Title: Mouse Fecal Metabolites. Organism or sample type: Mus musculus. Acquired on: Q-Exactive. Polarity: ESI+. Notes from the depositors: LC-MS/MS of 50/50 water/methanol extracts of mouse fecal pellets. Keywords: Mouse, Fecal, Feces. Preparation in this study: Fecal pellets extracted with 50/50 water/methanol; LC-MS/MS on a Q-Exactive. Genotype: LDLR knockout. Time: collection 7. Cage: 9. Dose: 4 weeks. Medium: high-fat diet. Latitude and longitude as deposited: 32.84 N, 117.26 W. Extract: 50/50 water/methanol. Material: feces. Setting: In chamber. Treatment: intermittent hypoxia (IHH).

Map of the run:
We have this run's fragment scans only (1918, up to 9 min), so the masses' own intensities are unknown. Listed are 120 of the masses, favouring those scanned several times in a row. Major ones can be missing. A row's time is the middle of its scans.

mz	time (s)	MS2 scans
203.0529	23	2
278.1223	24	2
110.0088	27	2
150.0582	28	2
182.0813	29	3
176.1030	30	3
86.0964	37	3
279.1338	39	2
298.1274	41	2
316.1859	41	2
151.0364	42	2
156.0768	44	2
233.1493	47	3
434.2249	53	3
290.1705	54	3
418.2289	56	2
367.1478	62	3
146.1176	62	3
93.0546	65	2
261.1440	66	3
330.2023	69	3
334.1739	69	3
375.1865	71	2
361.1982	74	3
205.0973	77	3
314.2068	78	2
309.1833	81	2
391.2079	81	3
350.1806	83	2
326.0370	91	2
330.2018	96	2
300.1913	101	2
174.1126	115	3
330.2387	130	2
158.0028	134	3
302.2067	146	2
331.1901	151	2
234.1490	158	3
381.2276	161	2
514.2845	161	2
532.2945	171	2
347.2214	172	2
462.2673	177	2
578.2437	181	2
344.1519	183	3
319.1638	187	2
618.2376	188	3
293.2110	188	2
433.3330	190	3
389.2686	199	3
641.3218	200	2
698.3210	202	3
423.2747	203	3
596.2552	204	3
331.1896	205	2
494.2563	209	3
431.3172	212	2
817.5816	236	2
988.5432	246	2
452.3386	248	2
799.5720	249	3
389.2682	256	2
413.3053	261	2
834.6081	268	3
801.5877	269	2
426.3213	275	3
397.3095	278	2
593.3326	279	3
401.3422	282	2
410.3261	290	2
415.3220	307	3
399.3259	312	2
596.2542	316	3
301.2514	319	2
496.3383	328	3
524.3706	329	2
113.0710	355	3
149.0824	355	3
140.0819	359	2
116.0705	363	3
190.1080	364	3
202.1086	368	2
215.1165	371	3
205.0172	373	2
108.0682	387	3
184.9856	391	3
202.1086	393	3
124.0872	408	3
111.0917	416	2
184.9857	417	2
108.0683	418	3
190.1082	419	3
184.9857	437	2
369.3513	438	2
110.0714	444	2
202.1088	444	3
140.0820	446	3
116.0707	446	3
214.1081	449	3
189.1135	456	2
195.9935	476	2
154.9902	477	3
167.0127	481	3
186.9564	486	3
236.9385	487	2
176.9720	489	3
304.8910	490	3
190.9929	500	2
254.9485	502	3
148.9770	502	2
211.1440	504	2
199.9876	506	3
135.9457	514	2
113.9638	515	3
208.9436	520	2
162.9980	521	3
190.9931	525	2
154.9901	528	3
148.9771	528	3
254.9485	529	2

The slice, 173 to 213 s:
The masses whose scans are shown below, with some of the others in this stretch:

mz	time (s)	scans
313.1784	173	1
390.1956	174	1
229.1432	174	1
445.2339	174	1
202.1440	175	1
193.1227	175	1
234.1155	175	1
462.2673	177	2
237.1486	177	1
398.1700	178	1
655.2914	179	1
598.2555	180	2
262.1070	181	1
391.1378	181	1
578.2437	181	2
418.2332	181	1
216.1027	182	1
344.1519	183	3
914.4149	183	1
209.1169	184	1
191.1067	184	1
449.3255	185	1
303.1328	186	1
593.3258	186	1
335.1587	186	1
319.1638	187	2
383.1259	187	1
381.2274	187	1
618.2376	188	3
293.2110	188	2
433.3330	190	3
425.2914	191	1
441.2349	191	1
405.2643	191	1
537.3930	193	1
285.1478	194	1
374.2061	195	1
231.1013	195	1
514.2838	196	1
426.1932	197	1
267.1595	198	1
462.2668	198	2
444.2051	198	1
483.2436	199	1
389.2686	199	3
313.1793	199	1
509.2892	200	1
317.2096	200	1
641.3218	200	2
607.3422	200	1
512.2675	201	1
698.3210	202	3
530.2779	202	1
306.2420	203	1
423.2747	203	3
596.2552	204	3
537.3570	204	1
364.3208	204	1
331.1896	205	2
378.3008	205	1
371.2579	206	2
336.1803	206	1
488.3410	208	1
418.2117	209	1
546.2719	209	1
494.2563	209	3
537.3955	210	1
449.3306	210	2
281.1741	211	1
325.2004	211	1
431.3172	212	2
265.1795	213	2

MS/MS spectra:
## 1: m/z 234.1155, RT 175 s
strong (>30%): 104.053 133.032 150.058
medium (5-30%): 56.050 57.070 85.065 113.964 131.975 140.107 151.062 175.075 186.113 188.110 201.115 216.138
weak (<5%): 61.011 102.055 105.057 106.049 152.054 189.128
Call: Assigned ions: 186.113 C9H16NO3+, 150.058 C5H12NO2S+, 133.032 C5H9O2S+, 104.053 C4H10NS+, 57.070 C4H9+, 56.050 C3H6N+. C10H20NO3S+; most likely C10H19NO3S as [M+H]+. No structure assigned. Likely class: Carboxylic acids and derivatives.

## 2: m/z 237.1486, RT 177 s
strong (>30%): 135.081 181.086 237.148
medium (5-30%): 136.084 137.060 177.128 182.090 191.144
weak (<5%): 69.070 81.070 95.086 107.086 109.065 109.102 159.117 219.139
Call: Ion formula C14H21O3+; adduct and structure open.

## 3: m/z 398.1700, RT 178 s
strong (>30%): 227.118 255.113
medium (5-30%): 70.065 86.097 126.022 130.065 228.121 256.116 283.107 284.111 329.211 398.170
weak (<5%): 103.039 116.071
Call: C21H24N3O5+; most likely C21H23N3O5 as [M+H]+. No structure assigned.

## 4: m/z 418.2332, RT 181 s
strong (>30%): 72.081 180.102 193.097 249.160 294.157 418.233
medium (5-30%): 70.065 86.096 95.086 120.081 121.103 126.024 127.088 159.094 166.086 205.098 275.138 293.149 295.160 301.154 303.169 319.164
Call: Low-mass fragments fit 120.081 C8H10N+, 95.086 C7H11+, 86.096 C5H12N+, 72.081 C4H10N+, 70.065 C4H8N+. Often a marker: 86.096 (leucine or isoleucine immonium); isomers are possible. No confident formula. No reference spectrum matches.

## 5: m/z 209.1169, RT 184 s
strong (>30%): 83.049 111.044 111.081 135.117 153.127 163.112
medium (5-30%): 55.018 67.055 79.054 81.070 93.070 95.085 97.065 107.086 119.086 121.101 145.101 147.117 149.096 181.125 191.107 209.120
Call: Ion formula C12H17O3+; adduct and structure open.

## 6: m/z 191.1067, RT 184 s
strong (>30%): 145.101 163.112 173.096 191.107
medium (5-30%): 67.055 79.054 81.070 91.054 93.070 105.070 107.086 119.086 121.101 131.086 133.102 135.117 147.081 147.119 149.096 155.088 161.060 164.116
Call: Ion formula C12H15O2+; adduct and structure open.

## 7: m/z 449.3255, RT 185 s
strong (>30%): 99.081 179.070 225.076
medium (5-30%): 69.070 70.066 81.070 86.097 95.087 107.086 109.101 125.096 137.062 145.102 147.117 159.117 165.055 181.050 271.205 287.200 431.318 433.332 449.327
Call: The ion is best explained as C27H45O5+.

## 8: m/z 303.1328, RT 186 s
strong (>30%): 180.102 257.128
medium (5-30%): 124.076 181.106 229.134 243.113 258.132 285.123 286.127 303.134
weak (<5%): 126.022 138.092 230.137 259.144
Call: Ion formula C16H19N2O4+; adduct and structure open.

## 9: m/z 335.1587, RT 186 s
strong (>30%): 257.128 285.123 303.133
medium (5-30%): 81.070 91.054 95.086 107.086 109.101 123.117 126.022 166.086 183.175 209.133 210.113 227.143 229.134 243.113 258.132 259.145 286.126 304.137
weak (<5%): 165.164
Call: Fragment formulas: 303.133 C16H19N2O4+, 285.123 C16H17N2O3+, 257.128 C15H17N2O2+. C17H23N2O5+; most likely C17H22N2O5 as [M+H]+. No structure assigned.

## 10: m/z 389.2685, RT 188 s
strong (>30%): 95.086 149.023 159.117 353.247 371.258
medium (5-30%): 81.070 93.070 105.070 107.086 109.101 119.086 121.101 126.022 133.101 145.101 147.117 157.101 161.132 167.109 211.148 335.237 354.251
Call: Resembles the [M+H]+ spectrum of 9-acetyl-17-hydroxy-10,14-dimethyl-20-oxahexacyclo[11.9.0.0<2,10>.0<4,9>.0<14, 19>.0<19,21>]docosane (CC(=O)C12CCCCC1CC1C3CC4OC45CC(O)CCC5(C)C3CCC12C, m/z 387.2894); the precursor differs by +O -CH2. That gives C24H36O4 ([M+H]+). Treat the relationship as a lead only.

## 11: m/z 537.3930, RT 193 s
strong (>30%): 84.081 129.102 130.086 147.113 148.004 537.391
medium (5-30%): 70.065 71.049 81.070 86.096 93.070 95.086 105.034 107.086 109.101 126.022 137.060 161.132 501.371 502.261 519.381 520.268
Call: C30H53N2O6+; most likely C30H52N2O6 as [M+H]+. No structure assigned. Likely class: Steroids and steroid derivatives.
Candidates for C30H52N2O6 [M+H]+, with the chance of each: Lys-bMCA, CC(CCC(=O)NC(CCCCN)C(=O)O)C1CCC2C3C(O)C(O)C4CC(O)CCC4(C)C3CCC12C (in silico), p=7%; Lys-CA, CC(CCC(=O)NC(CCCCN)C(=O)O)C1CCC2C3C(O)CC4CC(O)CCC4(C)C3CC(O)C12C, p=5%; something else, p=88%

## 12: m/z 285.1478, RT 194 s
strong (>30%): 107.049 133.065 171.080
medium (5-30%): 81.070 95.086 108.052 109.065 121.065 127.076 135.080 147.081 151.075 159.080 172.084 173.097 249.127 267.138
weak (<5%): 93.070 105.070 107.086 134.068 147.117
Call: Ion formula C18H21O3+; adduct and structure open.

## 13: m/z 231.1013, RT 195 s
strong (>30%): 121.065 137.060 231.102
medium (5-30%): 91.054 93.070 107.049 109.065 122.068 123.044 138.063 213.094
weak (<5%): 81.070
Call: Peaks explained: 137.060 C8H9O2+, 123.044 C7H7O2+, 121.065 C8H9O+, 107.049 C7H7O+. Formula C14H14O3, ion [M+H]+. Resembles Dihydroresveratrol (c1c(O)cc(CCc2ccc(O)cc2)cc1O) but not peak for peak; possibly an isomer. (Phenylpropanoids and polyketides > Stilbenes)

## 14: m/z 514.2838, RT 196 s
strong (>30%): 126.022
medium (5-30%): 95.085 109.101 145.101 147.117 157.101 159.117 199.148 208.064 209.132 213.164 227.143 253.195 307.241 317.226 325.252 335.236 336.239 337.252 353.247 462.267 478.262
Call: Peaks explained: 335.236 C24H31O+, 126.022 C2H8NO3S+. C26H44NO7S+; most likely C26H43NO7S as [M+H]+. No structure assigned. Likely class: Steroids and steroid derivatives.
Candidates for C26H43NO7S [M+H]+, with the chance of each: 7-oxo-taurodeoxycholate, CC(CCC(=O)NCCS(=O)(=O)O)C1CCC2C3C(=O)CC4CC(O)CCC4(C)C3CC(O)C12C, p=54%; something else, p=46%

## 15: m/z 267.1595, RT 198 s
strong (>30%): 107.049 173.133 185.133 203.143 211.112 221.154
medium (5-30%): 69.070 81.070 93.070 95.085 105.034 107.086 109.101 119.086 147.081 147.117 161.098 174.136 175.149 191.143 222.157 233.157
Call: Assigned ions: 221.154 C14H21O2+, 203.143 C14H19O+, 185.133 C14H17+, 173.133 C13H17+. Ion formula C15H23O4+; adduct and structure open.

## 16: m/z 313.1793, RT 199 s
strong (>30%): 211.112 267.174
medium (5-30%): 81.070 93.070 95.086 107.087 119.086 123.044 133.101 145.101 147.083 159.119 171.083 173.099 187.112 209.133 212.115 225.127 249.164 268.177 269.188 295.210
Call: Assigned product ions: 267.174 C19H23O+, 211.112 C15H15O+, 123.044 C7H7O2+, 95.086 C7H11+. Ion formula C20H25O3+; adduct and structure open.

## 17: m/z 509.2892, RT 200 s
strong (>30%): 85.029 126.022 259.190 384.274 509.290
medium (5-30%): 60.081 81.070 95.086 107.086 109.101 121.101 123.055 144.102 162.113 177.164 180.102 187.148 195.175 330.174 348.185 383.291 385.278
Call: Fragments: 384.274 C21H38NO5+, 126.022 C2H8NO3S+, 85.029 C4H5O2+. C23H45N2O8S+; most likely C23H44N2O8S as [M+H]+. No structure assigned. Likely class: Fatty Acyls.
Candidates for C23H44N2O8S [M+H]+, with the chance of each: C[N+](C)(C)CC(CC(=O)[O-])OC(=O)CCCCCCCCCCCCC(=O)NCCS(=O)(=O)O (in silico), p=22%; something else, p=78%

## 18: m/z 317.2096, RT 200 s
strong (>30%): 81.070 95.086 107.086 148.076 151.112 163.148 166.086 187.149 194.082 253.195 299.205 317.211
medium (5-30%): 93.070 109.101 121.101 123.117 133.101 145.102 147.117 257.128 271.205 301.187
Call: Ion formula C20H29O3+; adduct and structure open.

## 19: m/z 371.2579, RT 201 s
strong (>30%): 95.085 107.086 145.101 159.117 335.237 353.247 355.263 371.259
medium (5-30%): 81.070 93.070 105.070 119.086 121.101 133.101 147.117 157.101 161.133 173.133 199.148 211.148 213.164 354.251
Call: Ion formula C24H35O3+; adduct and structure open. Likely class: Steroids and steroid derivatives. Possibly formed in the source.

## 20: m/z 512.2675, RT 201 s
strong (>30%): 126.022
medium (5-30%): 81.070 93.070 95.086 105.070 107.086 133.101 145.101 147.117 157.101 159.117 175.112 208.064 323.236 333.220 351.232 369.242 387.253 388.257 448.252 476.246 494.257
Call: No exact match. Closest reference: taurohyocholic acid, CC(CCC(=O)NCCS(=O)(=O)O)C1CCC2C3C(O)C(O)C4CC(O)CCC4(C)C3CCC12C ([M+H-2H2O]+ 480.2778), shifted by +31.9898 (+O2). That gives C26H42NO7S+. Likely change: two more oxygens. Treat the relationship as a lead only.

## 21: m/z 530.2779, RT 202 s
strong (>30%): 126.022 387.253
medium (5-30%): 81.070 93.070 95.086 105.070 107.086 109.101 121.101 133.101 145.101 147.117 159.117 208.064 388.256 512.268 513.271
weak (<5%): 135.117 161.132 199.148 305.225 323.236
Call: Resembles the [M+H]+ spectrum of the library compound (CC(CCC(=O)NCCS(=O)(=O)O)C1CCC2C3C=CC4CC(=O)CCC4(C)C3CC(O)C12C, m/z 496.2727); the precursor differs by +H2O2. That gives C26H43NO8S ([M+H]+). The formula is firmer than the structure.

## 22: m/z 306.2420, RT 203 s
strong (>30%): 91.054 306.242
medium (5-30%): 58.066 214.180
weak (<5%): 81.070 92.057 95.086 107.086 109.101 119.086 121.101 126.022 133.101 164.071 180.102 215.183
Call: Assigned product ions: 214.180 C12H24NO2+, 91.054 C7H7+. C19H32NO2+; most likely C19H32NO2 as [M]+. No structure assigned. Likely class: Benzene and substituted derivatives.
Candidates for C19H32NO2 [M]+, with the chance of each: C[N+](C)(CCCCCCCCCC(=O)O)Cc1ccccc1 (in silico), p=21%; something else, p=79%

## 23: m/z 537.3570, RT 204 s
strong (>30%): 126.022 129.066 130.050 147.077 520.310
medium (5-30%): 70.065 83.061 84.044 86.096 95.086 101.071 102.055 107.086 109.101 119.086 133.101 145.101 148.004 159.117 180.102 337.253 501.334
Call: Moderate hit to Gln-CA, CC(CCC(=O)NC(CCC(N)=O)C(=O)O)C1CCC2C3C(O)CC4CC(O)CCC4(C)C3CC(O)C12C; C29H48N2O7 as [M+H]+. The formula is firmer than the structure.

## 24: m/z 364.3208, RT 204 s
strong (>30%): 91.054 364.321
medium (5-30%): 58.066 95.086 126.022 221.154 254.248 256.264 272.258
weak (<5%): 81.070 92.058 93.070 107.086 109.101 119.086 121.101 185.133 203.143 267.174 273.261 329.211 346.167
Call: Peaks explained: 272.258 C16H34NO2+, 91.054 C7H7+. Ion formula C23H42NO2+; adduct and structure open.
Candidates for C23H42NO2 [M]+, with the chance of each: benzoxonium chloride, CCCCCCCCCCCC[N+](CCO)(CCO)Cc1ccccc1, p=14%; C[N+](C)(CCCCCCCCCCCCC(O)CO)Cc1ccccc1 (in silico), p=5%; something else, p=81%

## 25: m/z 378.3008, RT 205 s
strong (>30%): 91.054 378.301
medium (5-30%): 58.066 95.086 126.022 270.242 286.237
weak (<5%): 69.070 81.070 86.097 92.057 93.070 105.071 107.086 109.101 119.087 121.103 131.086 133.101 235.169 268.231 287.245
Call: Ion formula C23H40NO3+; adduct and structure open.

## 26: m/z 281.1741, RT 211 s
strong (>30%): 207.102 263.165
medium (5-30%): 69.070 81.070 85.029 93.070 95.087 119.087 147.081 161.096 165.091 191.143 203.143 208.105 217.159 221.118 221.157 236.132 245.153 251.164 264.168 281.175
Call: Peaks explained: 263.165 C16H23O3+, 207.102 C12H15O3+. C16H25O4+; most likely C16H24O4 as [M+H]+. No structure assigned.

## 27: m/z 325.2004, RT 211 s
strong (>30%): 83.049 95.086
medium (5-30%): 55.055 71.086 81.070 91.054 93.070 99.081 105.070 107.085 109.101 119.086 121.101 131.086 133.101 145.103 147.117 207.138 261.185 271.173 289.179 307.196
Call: Assigned product ions: 95.086 C7H11+, 83.049 C5H7O+, 81.070 C6H9+. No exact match. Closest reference: FA 18:2;O3 ([M+H-H2O]+ 311.2217), shifted by +13.9793 (+O -H2). Ion formula C18H29O5+. The link is tentative.

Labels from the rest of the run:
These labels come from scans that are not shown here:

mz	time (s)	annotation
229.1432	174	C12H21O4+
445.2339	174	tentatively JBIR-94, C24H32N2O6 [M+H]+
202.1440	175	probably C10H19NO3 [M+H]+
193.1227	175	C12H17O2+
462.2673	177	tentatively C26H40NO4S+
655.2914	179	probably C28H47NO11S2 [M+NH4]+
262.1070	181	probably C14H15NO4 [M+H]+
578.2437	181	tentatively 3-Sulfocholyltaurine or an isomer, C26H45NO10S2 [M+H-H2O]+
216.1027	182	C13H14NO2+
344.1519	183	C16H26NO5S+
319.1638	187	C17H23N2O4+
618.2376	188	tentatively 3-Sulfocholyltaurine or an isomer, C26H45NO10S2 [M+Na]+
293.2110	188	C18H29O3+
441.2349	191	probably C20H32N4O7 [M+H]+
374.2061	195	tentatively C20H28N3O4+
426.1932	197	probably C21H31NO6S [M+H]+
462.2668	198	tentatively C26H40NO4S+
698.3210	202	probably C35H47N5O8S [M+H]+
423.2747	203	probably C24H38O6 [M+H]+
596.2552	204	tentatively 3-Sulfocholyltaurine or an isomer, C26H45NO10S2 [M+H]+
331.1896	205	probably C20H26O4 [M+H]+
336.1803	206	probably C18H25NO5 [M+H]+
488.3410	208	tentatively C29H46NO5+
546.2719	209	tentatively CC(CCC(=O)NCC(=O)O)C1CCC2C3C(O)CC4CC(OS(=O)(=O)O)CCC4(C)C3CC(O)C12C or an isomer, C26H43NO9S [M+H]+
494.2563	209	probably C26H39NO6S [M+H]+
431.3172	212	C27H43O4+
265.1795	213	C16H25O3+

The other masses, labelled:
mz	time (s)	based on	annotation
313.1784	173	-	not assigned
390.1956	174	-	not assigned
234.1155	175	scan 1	probably C10H19NO3S [M+H]+
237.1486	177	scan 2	C14H21O3+
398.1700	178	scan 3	probably C21H23N3O5 [M+H]+
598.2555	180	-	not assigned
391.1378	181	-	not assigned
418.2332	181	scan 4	not assigned
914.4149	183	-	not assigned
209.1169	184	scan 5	C12H17O3+
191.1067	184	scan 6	C12H15O2+
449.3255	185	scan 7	C27H45O5+
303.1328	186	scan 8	C16H19N2O4+
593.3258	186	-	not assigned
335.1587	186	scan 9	probably C17H22N2O5 [M+H]+
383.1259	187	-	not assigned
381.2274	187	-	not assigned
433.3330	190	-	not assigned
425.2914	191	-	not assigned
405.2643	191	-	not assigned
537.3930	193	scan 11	probably C30H52N2O6 [M+H]+
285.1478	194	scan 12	C18H21O3+
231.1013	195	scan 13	tentatively Dihydroresveratrol or an isomer, C14H14O3 [M+H]+
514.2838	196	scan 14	probably C26H43NO7S [M+H]+
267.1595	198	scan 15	C15H23O4+
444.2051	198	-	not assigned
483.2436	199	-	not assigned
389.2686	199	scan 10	probably C24H36O4 [M+H]+
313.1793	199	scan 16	C20H25O3+
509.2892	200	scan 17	probably C23H44N2O8S [M+H]+
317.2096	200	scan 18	C20H29O3+
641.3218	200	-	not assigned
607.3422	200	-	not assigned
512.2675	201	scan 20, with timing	probably [M+H-H2O]+ of the molecule that gives 530.2779 (C26H43NO8S)
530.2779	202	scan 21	probably C26H43NO8S [M+H]+
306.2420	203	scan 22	probably C19H32NO2 [M]+
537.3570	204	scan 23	tentatively Gln-CA or an isomer, C29H48N2O7 [M+H]+
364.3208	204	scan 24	C23H42NO2+
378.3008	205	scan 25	C23H40NO3+
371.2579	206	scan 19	C24H35O3+
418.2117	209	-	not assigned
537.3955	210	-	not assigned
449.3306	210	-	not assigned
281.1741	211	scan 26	probably C16H24O4 [M+H]+
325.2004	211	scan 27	C18H29O5+

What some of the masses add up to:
- At 202 s, 2 masses probably come from one molecule, C26H43NO8S: 530.2779 [M+H]+ and 512.2675 [M+H-H2O]+.